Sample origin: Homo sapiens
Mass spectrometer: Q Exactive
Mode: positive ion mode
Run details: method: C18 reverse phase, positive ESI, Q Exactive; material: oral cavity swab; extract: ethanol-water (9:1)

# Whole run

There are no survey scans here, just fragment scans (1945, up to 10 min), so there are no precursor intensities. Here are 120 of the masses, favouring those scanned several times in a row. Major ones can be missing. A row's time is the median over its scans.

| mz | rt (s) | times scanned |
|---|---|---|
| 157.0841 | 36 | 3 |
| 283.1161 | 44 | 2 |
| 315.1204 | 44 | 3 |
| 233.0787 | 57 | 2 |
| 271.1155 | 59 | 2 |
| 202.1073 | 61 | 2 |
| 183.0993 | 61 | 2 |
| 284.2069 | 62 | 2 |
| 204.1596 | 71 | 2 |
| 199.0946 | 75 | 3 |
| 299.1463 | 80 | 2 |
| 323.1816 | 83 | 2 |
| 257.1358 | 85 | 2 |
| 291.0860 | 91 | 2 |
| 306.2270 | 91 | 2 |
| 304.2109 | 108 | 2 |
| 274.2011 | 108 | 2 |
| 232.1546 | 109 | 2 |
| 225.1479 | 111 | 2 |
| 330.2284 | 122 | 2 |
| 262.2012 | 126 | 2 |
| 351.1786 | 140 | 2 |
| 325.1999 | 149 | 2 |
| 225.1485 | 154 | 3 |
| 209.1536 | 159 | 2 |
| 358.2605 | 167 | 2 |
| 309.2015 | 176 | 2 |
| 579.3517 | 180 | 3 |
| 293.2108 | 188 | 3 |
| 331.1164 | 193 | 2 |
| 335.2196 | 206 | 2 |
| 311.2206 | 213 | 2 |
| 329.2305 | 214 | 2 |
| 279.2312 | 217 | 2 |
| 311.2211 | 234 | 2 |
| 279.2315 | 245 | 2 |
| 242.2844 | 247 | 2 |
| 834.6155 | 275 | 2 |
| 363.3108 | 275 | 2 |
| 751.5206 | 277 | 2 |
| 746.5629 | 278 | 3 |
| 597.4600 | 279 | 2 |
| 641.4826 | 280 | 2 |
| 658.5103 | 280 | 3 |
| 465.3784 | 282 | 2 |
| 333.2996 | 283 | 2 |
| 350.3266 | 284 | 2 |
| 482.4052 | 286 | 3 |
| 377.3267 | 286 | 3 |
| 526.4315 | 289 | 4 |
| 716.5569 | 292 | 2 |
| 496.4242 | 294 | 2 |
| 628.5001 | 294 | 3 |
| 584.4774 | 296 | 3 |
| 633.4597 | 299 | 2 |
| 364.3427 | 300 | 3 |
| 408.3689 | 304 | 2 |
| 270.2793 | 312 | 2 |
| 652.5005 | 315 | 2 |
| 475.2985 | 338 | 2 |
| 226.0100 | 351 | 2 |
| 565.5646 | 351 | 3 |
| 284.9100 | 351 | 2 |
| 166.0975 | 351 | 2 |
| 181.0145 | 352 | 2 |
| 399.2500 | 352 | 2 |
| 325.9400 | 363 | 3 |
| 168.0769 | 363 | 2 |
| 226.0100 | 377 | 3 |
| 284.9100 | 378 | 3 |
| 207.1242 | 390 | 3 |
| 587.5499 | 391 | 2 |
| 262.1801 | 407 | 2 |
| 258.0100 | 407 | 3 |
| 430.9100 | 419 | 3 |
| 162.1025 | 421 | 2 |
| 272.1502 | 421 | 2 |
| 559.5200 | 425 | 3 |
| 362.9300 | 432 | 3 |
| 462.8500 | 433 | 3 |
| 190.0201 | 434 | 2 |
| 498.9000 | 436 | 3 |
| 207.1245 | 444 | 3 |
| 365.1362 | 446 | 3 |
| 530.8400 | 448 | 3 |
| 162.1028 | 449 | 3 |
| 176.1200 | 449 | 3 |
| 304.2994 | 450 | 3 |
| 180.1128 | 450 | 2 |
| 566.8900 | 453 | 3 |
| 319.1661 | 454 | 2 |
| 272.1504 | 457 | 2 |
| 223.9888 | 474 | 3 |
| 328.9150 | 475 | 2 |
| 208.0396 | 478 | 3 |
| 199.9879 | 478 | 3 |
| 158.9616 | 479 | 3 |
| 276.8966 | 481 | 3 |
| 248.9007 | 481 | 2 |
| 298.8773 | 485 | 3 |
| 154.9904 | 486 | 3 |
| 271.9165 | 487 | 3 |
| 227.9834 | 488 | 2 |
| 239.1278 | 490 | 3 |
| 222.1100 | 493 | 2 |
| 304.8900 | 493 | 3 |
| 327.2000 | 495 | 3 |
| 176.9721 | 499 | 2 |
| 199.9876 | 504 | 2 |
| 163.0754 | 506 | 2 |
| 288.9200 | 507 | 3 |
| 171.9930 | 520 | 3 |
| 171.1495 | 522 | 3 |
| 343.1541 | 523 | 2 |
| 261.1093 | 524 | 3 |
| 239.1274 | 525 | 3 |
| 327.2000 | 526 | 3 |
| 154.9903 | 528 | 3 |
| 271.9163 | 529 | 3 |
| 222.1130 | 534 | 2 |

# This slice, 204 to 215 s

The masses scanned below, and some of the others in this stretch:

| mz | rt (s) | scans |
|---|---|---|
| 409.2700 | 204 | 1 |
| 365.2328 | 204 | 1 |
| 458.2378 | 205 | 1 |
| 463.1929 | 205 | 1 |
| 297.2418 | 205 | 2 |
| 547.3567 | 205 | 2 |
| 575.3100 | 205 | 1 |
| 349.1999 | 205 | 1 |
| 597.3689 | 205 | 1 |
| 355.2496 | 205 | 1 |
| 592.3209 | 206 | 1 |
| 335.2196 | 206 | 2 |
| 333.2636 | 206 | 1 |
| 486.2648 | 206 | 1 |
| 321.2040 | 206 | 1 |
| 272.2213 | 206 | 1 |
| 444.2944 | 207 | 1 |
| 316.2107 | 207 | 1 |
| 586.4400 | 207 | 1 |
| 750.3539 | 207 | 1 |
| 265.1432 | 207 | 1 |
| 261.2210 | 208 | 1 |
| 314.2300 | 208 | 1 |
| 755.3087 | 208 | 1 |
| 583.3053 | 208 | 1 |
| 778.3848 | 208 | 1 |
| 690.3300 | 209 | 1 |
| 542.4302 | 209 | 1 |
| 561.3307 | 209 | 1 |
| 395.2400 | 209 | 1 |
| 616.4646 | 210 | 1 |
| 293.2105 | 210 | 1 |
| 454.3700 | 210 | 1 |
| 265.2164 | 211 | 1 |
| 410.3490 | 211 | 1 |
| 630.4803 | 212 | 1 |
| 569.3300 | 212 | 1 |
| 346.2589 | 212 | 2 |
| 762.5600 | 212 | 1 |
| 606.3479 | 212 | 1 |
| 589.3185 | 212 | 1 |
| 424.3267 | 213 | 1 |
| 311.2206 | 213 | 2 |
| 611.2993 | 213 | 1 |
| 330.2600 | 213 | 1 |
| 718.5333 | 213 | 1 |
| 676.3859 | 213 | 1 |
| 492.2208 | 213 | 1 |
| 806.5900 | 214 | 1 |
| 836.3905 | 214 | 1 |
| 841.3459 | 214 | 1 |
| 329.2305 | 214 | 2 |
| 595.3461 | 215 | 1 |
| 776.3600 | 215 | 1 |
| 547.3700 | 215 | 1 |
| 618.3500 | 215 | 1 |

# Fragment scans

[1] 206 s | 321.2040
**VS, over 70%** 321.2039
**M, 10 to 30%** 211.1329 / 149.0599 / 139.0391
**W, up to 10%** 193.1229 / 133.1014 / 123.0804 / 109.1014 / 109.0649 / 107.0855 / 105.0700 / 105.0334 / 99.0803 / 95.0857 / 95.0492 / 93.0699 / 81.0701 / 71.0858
Ion C19H29O4+, likely [M+H]+ of C19H28O4; structure open. This scan alone may not settle the call.
Peaks: 71.0858 C5H11+; 81.0701 C6H9+; 93.0699 C7H9+; 95.0492 C6H7O+; 95.0857 C7H11+; 99.0803 C6H11O+; 105.0334 C7H5O+; 105.0700 C8H9+; 107.0855 C8H11+; 109.0649 C7H9O+; 109.1014 C8H13+; 123.0804 C8H11O+; 133.1014 C10H13+; 139.0391 C7H7O3+; 149.0599 C9H9O2+; 193.1229 C12H17O2+; 211.1329 C12H19O3+; 321.2039 precursor

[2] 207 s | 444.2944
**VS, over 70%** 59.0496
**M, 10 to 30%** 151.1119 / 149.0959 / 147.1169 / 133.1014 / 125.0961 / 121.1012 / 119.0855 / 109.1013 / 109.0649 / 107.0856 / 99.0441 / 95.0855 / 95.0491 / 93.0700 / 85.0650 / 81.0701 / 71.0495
Ion C23H42NO7+, likely [M+NH4]+ of C23H38O7; structure open.
Peaks: 59.0496 C3H7O+; 71.0495 C4H7O+; 81.0701 C6H9+; 85.0650 C5H9O+; 93.0700 C7H9+; 95.0491 C6H7O+; 95.0855 C7H11+; 99.0441 C5H7O2+; 107.0856 C8H11+; 109.0649 C7H9O+; 109.1013 C8H13+; 119.0855 C9H11+; 121.1012 C9H13+; 125.0961 C8H13O+; 133.1014 C10H13+; 147.1169 C11H15+; 149.0959 C10H13O+; 151.1119 C10H15O+

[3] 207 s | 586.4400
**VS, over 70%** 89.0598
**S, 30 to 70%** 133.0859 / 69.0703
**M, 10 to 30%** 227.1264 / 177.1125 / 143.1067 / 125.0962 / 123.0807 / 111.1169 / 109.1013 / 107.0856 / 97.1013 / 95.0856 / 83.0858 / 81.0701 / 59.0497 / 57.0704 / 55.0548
Small ions: 111.1169 C8H15+, 109.1013 C8H13+, 107.0856 C8H11+, 97.1013 C7H13+, 95.0856 C7H11+, 89.0598 C4H9O2+, 83.0858 C6H11+, 81.0701 C6H9+, 69.0703 C5H9+, 59.0497 C3H7O+, 57.0704 C4H9+, 55.0548 C4H7+. Possible markers: 89.0598 (polyethylene glycol unit). Tentative formulas, best first: C31H60N3O7+ 0.09.

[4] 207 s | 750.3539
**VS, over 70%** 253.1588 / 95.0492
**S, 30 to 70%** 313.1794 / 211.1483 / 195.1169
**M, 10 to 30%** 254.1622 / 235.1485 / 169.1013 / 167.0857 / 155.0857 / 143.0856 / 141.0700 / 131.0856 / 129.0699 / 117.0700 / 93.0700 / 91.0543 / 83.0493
Ion C34H56NO17+, likely [M+NH4]+ of C34H52O17; structure open.
Peaks: 83.0493 C5H7O+; 91.0543 C7H7+; 93.0700 C7H9+; 95.0492 C6H7O+; 117.0700 C9H9+; 129.0699 C10H9+; 131.0856 C10H11+; 141.0700 C11H9+; 143.0856 C11H11+; 155.0857 C12H11+; 167.0857 C13H11+; 169.1013 C13H13+; 195.1169 C15H15+; 211.1483 C16H19+; 235.1485 C18H19+; 253.1588 C18H21O+; 313.1794 C20H25O3+

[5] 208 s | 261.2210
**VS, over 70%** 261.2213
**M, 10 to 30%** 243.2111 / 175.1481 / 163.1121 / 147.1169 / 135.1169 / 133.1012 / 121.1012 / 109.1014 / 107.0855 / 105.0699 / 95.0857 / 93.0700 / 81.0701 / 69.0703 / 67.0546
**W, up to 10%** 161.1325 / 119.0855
Composition C18H29O+; not identified further.
Peaks: 67.0546 C5H7+; 69.0703 C5H9+; 81.0701 C6H9+; 93.0700 C7H9+; 95.0857 C7H11+; 105.0699 C8H9+; 107.0855 C8H11+; 109.1014 C8H13+; 119.0855 C9H11+; 121.1012 C9H13+; 133.1012 C10H13+; 135.1169 C10H15+; 147.1169 C11H15+; 161.1325 C12H17+; 163.1121 C11H15O+ (loss of C7H14); 175.1481 C13H19+ (loss of C5H10O); 243.2111 C18H27+ (loss of H2O); 261.2213 precursor

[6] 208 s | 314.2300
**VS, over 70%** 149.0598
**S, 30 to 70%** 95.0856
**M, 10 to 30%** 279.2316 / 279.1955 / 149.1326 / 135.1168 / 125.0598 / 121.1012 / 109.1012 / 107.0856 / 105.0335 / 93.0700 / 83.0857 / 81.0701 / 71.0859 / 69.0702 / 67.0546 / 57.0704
Ion C17H32NO4+, likely [M+NH4]+ of C17H28O4; structure open.
Peaks: 57.0704 C4H9+; 67.0546 C5H7+; 69.0702 C5H9+; 71.0859 C5H11+; 81.0701 C6H9+; 83.0857 C6H11+; 93.0700 C7H9+; 95.0856 C7H11+; 105.0335 C7H5O+; 107.0856 C8H11+; 109.1012 C8H13+; 121.1012 C9H13+; 125.0598 C7H9O2+; 135.1168 C10H15+; 149.0598 C9H9O2+; 149.1326 C11H17+; 279.1955 C17H27O3+ (loss of H2O + NH3)

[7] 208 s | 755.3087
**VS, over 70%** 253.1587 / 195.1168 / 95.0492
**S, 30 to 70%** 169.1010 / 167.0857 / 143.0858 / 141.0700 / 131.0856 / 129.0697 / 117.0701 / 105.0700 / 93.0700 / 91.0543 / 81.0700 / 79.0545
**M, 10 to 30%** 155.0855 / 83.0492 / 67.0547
Comes out with scan 4, and the two masses fit one molecule, C34H52O17, as [M+NH4]+ there and [M+Na]+ here. The ion is then C34H52NaO17+.
Peaks: 67.0547 C5H7+; 79.0545 C6H7+; 81.0700 C6H9+; 83.0492 C5H7O+; 91.0543 C7H7+; 93.0700 C7H9+; 95.0492 C6H7O+; 105.0700 C8H9+; 117.0701 C9H9+; 129.0697 C10H9+; 131.0856 C10H11+; 141.0700 C11H9+; 143.0858 C11H11+; 155.0855 C12H11+; 167.0857 C13H11+; 169.1010 C13H13+; 195.1168 C15H15+; 253.1587 C18H21O+

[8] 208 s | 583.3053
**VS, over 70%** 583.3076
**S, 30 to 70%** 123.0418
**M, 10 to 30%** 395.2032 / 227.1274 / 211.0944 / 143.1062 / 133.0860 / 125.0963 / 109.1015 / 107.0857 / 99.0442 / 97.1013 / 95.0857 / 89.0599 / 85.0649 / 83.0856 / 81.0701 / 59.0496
Best ion formula, uncertain: C28H48NaO11+.
Peaks: 59.0496 C3H7O+; 81.0701 C6H9+; 83.0856 C6H11+; 85.0649 C5H9O+; 89.0599 C4H9O2+; 95.0857 C7H11+; 97.1013 C7H13+; 99.0442 C5H7O2+; 107.0857 C8H11+; 109.1015 C8H13+; 123.0418 C5H8NaO2+; 125.0963 C8H13O+; 133.0860 C6H13O3+; 143.1062 C8H15O2+; 211.0944 C9H16NaO4+; 395.2032 C19H32NaO7+; 583.3076 precursor

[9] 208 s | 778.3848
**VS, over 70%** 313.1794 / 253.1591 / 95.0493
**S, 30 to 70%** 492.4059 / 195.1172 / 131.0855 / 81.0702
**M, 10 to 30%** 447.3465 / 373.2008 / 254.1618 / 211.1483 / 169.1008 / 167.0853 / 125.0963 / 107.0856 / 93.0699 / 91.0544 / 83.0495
Small ions: 131.0855 C10H11+, 107.0856 C8H11+, 93.0699 C7H9+, 91.0544 C7H7+, 81.0702 C6H9+.

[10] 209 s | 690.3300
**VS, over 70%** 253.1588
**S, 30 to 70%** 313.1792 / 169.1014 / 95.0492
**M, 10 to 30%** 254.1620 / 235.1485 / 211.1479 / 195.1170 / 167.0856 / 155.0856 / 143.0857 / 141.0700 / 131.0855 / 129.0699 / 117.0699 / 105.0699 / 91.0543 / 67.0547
Ion C32H52NO15+, likely [M+NH4]+ of C32H48O15; structure open.
Peaks: 67.0547 C5H7+; 91.0543 C7H7+; 95.0492 C6H7O+; 105.0699 C8H9+; 117.0699 C9H9+; 129.0699 C10H9+; 131.0855 C10H11+; 141.0700 C11H9+; 143.0857 C11H11+; 155.0856 C12H11+; 167.0856 C13H11+; 169.1014 C13H13+; 195.1170 C15H15+; 211.1479 C16H19+; 235.1485 C18H19+; 253.1588 C18H21O+; 313.1792 C20H25O3+

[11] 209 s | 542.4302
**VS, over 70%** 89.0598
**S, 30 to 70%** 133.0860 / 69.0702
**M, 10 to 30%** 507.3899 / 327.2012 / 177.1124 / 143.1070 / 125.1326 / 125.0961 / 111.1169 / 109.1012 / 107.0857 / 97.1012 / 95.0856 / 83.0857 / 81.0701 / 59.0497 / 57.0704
Ion C27H60NO9+, likely [M+NH4]+ of C27H56O9; structure open.
Peaks: 57.0704 C4H9+; 59.0497 C3H7O+; 69.0702 C5H9+; 81.0701 C6H9+; 83.0857 C6H11+; 89.0598 C4H9O2+; 95.0856 C7H11+; 97.1012 C7H13+; 107.0857 C8H11+; 109.1012 C8H13+; 111.1169 C8H15+; 125.0961 C8H13O+; 125.1326 C9H17+; 133.0860 C6H13O3+; 143.1070 C8H15O2+; 177.1124 C8H17O4+; 327.2012 C14H31O8+; 507.3899 C27H55O8+ (loss of H2O + NH3)
Possible structures for C27H56O9 [M+NH4]+ (probability): CCCCCCCCCCCC(O)COCCOCCOCCOCCOCCOCCOCCO (in silico): 0.09; CCCCCCCCCCCCOCOCCOCCOCCOCCOCCOCCOCCO: 0.05; other: 0.86

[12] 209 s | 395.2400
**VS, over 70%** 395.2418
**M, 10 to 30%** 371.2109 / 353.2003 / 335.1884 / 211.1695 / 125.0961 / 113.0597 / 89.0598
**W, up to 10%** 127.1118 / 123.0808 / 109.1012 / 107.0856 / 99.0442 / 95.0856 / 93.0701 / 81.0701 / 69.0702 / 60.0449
Small ions: 109.1012 C8H13+, 107.0856 C8H11+, 95.0856 C7H11+, 93.0701 C7H9+, 89.0598 C4H9O2+, 81.0701 C6H9+, 69.0702 C5H9+, 60.0449 C2H6NO+. Possible markers: 89.0598 (polyethylene glycol unit).

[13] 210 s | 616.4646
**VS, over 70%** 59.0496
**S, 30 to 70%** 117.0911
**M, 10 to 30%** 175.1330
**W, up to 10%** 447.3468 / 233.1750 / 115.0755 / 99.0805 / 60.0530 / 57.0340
[M+NH4]+ of C30H62O11, probably PPG (10), CC(O)COC(C)COC(C)COC(C)COC(C)COC(C)COC(C)COC(C)COC(C)COC(C)CO.
Peaks: 57.0340 C3H5O+; 59.0496 C3H7O+; 115.0755 C6H11O2+; 117.0911 C6H13O2+; 175.1330 C9H19O3+; 233.1750 C12H25O4+
Possible structures for C30H62O11 [M+NH4]+ (probability): PPG (10), CC(O)COC(C)COC(C)COC(C)COC(C)COC(C)COC(C)COC(C)COC(C)COC(C)CO: 0.81; CC(O)COC(C)COC(C)COC(C)COC(C)COCC(C)OCC(C)OCC(C)OCC(C)OCC(C)O: 0.06; other: 0.13

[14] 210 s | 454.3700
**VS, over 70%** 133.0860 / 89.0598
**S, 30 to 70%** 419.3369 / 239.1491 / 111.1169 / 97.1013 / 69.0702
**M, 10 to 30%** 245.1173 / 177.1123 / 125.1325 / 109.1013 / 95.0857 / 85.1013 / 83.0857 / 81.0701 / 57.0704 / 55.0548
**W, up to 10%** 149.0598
Ion C23H52NO7+, likely [M+NH4]+ of C23H48O7; structure open. This scan alone may not settle the call.
Peaks: 55.0548 C4H7+; 57.0704 C4H9+; 69.0702 C5H9+; 81.0701 C6H9+; 83.0857 C6H11+; 85.1013 C6H13+; 89.0598 C4H9O2+; 95.0857 C7H11+; 97.1013 C7H13+; 109.1013 C8H13+; 111.1169 C8H15+; 125.1325 C9H17+; 133.0860 C6H13O3+; 149.0598 C9H9O2+; 177.1123 C8H17O4+; 239.1491 C10H23O6+; 419.3369 C23H47O6+ (loss of H2O + NH3)

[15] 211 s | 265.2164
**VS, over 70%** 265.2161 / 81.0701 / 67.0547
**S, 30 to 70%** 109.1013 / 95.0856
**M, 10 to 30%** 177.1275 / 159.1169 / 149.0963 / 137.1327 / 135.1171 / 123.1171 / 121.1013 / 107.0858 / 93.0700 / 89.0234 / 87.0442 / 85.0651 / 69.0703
Composition C17H29O2+; not identified further.
Peaks: 67.0547 C5H7+; 69.0703 C5H9+; 81.0701 C6H9+; 85.0651 C5H9O+; 87.0442 C4H7O2+; 93.0700 C7H9+; 95.0856 C7H11+; 107.0858 C8H11+; 109.1013 C8H13+; 121.1013 C9H13+; 123.1171 C9H15+; 135.1171 C10H15+; 137.1327 C10H17+; 149.0963 C10H13O+; 177.1275 C12H17O+ (loss of C5H12O); 265.2161 precursor

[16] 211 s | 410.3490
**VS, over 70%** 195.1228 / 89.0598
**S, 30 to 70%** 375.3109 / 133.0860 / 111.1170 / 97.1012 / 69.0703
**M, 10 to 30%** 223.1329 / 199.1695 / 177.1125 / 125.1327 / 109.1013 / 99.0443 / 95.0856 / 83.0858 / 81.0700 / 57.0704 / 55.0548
Ion C21H48NO6+, likely [M+NH4]+ of C21H44O6; structure open.
Peaks: 55.0548 C4H7+; 57.0704 C4H9+; 69.0703 C5H9+; 81.0700 C6H9+; 83.0858 C6H11+; 95.0856 C7H11+; 97.1012 C7H13+; 99.0443 C5H7O2+; 109.1013 C8H13+; 111.1170 C8H15+; 125.1327 C9H17+; 195.1228 C8H19O5+; 199.1695 C12H23O2+; 375.3109 C21H43O5+ (loss of H2O + NH3)

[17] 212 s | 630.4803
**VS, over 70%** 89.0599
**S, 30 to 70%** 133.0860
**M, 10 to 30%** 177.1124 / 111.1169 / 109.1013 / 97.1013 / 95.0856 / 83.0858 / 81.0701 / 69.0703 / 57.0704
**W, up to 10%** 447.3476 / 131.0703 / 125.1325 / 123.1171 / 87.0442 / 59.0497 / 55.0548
Ion C31H68NO11+, likely [M+NH4]+ of C31H64O11; structure open.
Peaks: 55.0548 C4H7+; 57.0704 C4H9+; 59.0497 C3H7O+; 69.0703 C5H9+; 81.0701 C6H9+; 83.0858 C6H11+; 87.0442 C4H7O2+; 89.0599 C4H9O2+; 95.0856 C7H11+; 97.1013 C7H13+; 109.1013 C8H13+; 111.1169 C8H15+; 123.1171 C9H15+; 125.1325 C9H17+; 131.0703 C6H11O3+; 133.0860 C6H13O3+; 177.1124 C8H17O4+
Possible structures for C31H64O11 [M+NH4]+ (probability): CCCCCCCCCCCC(O)COCCOCCOCCOCCOCCOCCOCCOCCOCCO (in silico): 0.07; CCCCCCCCCCCOCCOCCOCCOCCOCCOCCOCCOCCOCCOCCO: 0.03; other: 0.90

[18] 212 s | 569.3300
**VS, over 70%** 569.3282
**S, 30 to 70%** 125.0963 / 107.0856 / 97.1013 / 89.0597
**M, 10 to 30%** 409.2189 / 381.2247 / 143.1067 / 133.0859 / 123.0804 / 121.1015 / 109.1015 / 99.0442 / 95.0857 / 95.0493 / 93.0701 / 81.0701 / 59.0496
Ion C28H50NaO10+, likely [M+Na]+ of C28H50O10; structure open. Another ion of the same compound would help confirm this.
Peaks: 59.0496 C3H7O+; 81.0701 C6H9+; 89.0597 C4H9O2+; 93.0701 C7H9+; 95.0493 C6H7O+; 95.0857 C7H11+; 97.1013 C7H13+; 99.0442 C5H7O2+; 107.0856 C8H11+; 109.1015 C8H13+; 121.1015 C9H13+; 123.0804 C8H11O+; 125.0963 C8H13O+; 133.0859 C6H13O3+; 143.1067 C8H15O2+; 409.2189 C20H34NaO7+; 569.3282 precursor

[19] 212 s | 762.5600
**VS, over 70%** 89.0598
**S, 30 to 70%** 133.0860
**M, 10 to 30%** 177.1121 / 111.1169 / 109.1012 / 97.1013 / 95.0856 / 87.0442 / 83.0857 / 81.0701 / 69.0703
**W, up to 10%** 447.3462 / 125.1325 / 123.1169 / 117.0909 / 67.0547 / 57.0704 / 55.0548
Best ion formula, uncertain: C37H80NO14+.
Peaks: 55.0548 C4H7+; 57.0704 C4H9+; 67.0547 C5H7+; 69.0703 C5H9+; 81.0701 C6H9+; 83.0857 C6H11+; 87.0442 C4H7O2+; 89.0598 C4H9O2+; 95.0856 C7H11+; 97.1013 C7H13+; 109.1012 C8H13+; 111.1169 C8H15+; 117.0909 C6H13O2+; 123.1169 C9H15+; 125.1325 C9H17+; 133.0860 C6H13O3+; 177.1121 C8H17O4+

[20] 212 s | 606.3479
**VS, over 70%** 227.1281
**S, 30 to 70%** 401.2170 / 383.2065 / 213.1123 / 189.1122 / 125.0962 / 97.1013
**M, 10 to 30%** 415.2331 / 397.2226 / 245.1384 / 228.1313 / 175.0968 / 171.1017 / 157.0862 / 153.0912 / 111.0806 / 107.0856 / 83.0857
Best ion formula, uncertain: C29H52NO12+.
Peaks: 83.0857 C6H11+; 97.1013 C7H13+; 107.0856 C8H11+; 111.0806 C7H11O+; 125.0962 C8H13O+; 153.0912 C9H13O2+; 157.0862 C8H13O3+; 171.1017 C9H15O3+; 175.0968 C8H15O4+; 189.1122 C9H17O4+; 213.1123 C11H17O4+; 227.1281 C12H19O4+; 245.1384 C12H21O5+; 383.2065 C20H31O7+; 397.2226 C21H33O7+; 401.2170 C20H33O8+; 415.2331 C21H35O8+

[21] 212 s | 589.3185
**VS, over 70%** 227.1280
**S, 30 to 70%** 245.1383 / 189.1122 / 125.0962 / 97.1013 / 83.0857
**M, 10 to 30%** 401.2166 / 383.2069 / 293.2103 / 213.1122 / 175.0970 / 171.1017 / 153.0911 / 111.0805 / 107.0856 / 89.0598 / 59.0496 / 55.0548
Best ion formula, uncertain: C29H49O12+. Another ion of the same compound would help confirm this.
Peaks: 55.0548 C4H7+; 59.0496 C3H7O+; 83.0857 C6H11+; 89.0598 C4H9O2+; 97.1013 C7H13+; 107.0856 C8H11+; 111.0805 C7H11O+; 125.0962 C8H13O+; 153.0911 C9H13O2+; 171.1017 C9H15O3+; 175.0970 C8H15O4+; 189.1122 C9H17O4+; 213.1122 C11H17O4+; 227.1280 C12H19O4+; 245.1383 C12H21O5+; 293.2103 C18H29O3+; 383.2069 C20H31O7+; 401.2166 C20H33O8+

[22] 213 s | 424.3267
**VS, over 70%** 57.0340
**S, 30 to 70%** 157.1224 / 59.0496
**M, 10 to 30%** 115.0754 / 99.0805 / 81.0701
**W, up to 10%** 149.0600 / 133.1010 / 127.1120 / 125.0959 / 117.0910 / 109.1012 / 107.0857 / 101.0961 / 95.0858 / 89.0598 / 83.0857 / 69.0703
[M+NH4]+ of C21H42O7; best candidate, uncertain: C=CCOCC(C)OCC(C)OCC(C)OCC(C)OCC(C)OCC(C)O. Likely class: Organooxygen compounds.
Peaks: 57.0340 C3H5O+; 59.0496 C3H7O+; 69.0703 C5H9+; 81.0701 C6H9+; 83.0857 C6H11+; 89.0598 C4H9O2+; 95.0858 C7H11+; 99.0805 C6H11O+; 101.0961 C6H13O+; 107.0857 C8H11+; 109.1012 C8H13+; 115.0754 C6H11O2+; 117.0910 C6H13O2+; 125.0959 C8H13O+; 127.1120 C8H15O+; 133.1010 C10H13+; 149.0600 C9H9O2+; 157.1224 C9H17O2+
Possible structures for C21H42O7 [M+NH4]+ (probability): C=CCOCC(C)OCC(C)OCC(C)OCC(C)OCC(C)OCC(C)O: 0.57; C=CCOC(C)COC(C)COC(C)COC(C)COC(C)COC(C)CO (in silico): 0.03; other: 0.40

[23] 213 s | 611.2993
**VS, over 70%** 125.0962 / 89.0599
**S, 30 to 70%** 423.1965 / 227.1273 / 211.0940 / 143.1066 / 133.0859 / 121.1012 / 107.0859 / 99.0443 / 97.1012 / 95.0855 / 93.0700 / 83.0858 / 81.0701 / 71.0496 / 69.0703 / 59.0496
Best ion formula, uncertain: C29H48NaO12+.
Peaks: 59.0496 C3H7O+; 69.0703 C5H9+; 71.0496 C4H7O+; 81.0701 C6H9+; 83.0858 C6H11+; 89.0599 C4H9O2+; 93.0700 C7H9+; 95.0855 C7H11+; 97.1012 C7H13+; 99.0443 C5H7O2+; 107.0859 C8H11+; 121.1012 C9H13+; 125.0962 C8H13O+; 133.0859 C6H13O3+; 143.1066 C8H15O2+; 211.0940 C9H16NaO4+; 423.1965 C20H32NaO8+

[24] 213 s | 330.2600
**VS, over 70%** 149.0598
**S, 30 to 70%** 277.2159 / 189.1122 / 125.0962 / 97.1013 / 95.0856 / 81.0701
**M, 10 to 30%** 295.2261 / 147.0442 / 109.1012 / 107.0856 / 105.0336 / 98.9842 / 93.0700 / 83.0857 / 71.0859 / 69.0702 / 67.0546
Small ions: 109.1012 C8H13+, 107.0856 C8H11+, 97.1013 C7H13+, 95.0856 C7H11+, 93.0700 C7H9+, 83.0857 C6H11+, 81.0701 C6H9+, 71.0859 C5H11+, 69.0702 C5H9+, 67.0546 C5H7+.

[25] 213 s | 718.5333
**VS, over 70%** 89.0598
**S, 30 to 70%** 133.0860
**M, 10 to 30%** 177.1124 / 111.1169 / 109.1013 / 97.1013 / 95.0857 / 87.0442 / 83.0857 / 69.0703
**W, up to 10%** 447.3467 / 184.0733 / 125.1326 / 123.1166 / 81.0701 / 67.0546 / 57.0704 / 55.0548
Tentatively CCCCCCCCCCCOCCOCCOCCOCCOCCOCCOCCOCCOCCOCCOCCOCCO or a related isomer (C35H72O13, [M+NH4]+).
Peaks: 55.0548 C4H7+; 57.0704 C4H9+; 67.0546 C5H7+; 69.0703 C5H9+; 81.0701 C6H9+; 83.0857 C6H11+; 87.0442 C4H7O2+; 89.0598 C4H9O2+; 95.0857 C7H11+; 97.1013 C7H13+; 109.1013 C8H13+; 111.1169 C8H15+; 123.1166 C9H15+; 125.1326 C9H17+; 133.0860 C6H13O3+; 177.1124 C8H17O4+
Possible structures for C35H72O13 [M+NH4]+ (probability): CCCCCCCCCCCOCCOCCOCCOCCOCCOCCOCCOCCOCCOCCOCCOCCO: 0.24; other: 0.76

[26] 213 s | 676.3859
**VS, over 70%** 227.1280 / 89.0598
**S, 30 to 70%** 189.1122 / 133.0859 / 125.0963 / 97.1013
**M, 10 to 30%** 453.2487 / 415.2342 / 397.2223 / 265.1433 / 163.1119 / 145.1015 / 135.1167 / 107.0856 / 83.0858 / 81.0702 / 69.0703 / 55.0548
Small ions: 145.1015 C11H13+, 135.1167 C10H15+, 107.0856 C8H11+, 97.1013 C7H13+, 89.0598 C4H9O2+, 83.0858 C6H11+, 81.0702 C6H9+, 69.0703 C5H9+, 55.0548 C4H7+. Possible markers: 89.0598 (polyethylene glycol unit). Tentative formulas, best first: C40H54NO8+ 0.09.

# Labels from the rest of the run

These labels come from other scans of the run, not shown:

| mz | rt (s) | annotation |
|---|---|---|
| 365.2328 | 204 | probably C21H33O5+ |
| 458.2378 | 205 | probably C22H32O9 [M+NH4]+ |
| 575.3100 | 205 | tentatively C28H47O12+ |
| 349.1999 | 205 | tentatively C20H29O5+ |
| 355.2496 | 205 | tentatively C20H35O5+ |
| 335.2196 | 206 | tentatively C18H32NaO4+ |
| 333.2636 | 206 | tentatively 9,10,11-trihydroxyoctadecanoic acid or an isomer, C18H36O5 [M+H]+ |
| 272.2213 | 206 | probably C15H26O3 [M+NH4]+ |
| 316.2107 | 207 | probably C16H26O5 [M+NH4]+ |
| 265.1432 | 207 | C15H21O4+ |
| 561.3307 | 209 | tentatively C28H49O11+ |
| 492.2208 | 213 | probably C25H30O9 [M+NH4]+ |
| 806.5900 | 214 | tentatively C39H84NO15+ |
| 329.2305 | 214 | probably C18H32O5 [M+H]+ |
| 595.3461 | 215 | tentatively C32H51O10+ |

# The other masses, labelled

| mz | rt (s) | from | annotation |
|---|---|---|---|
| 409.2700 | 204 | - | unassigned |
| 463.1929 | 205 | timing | probably [M+Na]+ of the molecule that gives 458.2378 (C22H32O9) |
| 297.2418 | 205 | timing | probably [M+H-2H2O]+ of the molecule that gives 333.2636 (tentatively 9,10,11-trihydroxyoctadecanoic acid or an isomer) |
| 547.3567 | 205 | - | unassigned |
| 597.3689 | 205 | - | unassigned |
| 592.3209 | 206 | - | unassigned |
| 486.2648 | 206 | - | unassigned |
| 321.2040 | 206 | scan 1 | probably C19H28O4 [M+H]+ |
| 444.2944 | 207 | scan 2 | probably C23H38O7 [M+NH4]+ |
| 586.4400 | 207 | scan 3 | unassigned |
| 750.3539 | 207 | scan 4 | probably C34H52O17 [M+NH4]+ |
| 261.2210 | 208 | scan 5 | C18H29O+ |
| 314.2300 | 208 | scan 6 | probably C17H28O4 [M+NH4]+ |
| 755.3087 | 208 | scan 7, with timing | probably [M+Na]+ of the molecule that gives 750.3539 (C34H52O17) |
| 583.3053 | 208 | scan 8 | tentatively C28H48NaO11+ |
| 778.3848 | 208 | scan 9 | unassigned |
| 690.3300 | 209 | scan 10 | probably C32H48O15 [M+NH4]+ |
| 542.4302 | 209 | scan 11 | probably C27H56O9 [M+NH4]+ |
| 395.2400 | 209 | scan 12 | unassigned |
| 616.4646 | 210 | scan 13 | likely PPG (10), C30H62O11 [M+NH4]+, usually a lab contaminant |
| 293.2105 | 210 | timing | probably [M+H-2H2O]+ of the molecule that gives 329.2305 (C18H32O5) |
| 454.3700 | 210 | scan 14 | probably C23H48O7 [M+NH4]+ |
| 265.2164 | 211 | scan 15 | C17H29O2+ |
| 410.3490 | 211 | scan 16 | probably C21H44O6 [M+NH4]+ |
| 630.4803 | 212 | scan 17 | probably C31H64O11 [M+NH4]+ |
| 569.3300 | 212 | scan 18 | probably C28H50O10 [M+Na]+ |
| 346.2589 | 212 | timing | probably [M+NH4]+ of the molecule that gives 329.2305 (C18H32O5) |
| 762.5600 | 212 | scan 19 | tentatively C37H80NO14+ |
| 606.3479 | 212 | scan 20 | tentatively C29H52NO12+ |
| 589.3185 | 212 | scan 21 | tentatively C29H49O12+ |
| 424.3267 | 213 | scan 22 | tentatively C=CCOCC(C)OCC(C)OCC(C)OCC(C)OCC(C)OCC(C)O, C21H42O7 [M+NH4]+, usually a lab contaminant |
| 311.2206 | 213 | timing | probably [M+H-H2O]+ of the molecule that gives 329.2305 (C18H32O5) |
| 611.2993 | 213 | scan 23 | tentatively C29H48NaO12+ |
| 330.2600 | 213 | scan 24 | unassigned |
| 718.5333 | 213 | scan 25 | tentatively CCCCCCCCCCCOCCOCCOCCOCCOCCOCCOCCOCCOCCOCCOCCOCCO or an isomer, C35H72O13 [M+NH4]+, usually a lab contaminant |
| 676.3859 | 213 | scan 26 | unassigned |
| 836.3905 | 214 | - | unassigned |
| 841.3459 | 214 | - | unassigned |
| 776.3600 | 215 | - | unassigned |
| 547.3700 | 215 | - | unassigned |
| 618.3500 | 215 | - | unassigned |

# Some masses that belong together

- At 205 s, 2 masses probably come from one molecule, C22H32O9: 458.2378 [M+NH4]+ and 463.1929 [M+Na]+.
- At 206 s, 2 masses probably come from one molecule, tentatively 9,10,11-trihydroxyoctadecanoic acid or an isomer (C18H36O5): 333.2636 [M+H]+ and 297.2418 [M+H-2H2O]+.
- At 207 s, 2 masses probably come from one molecule, C34H52O17: 750.3539 [M+NH4]+ and 755.3087 [M+Na]+.
- At 214 s, 4 masses probably come from one molecule, C18H32O5: 329.2305 [M+H]+, 346.2589 [M+NH4]+, 311.2206 [M+H-H2O]+ and 293.2105 [M+H-2H2O]+.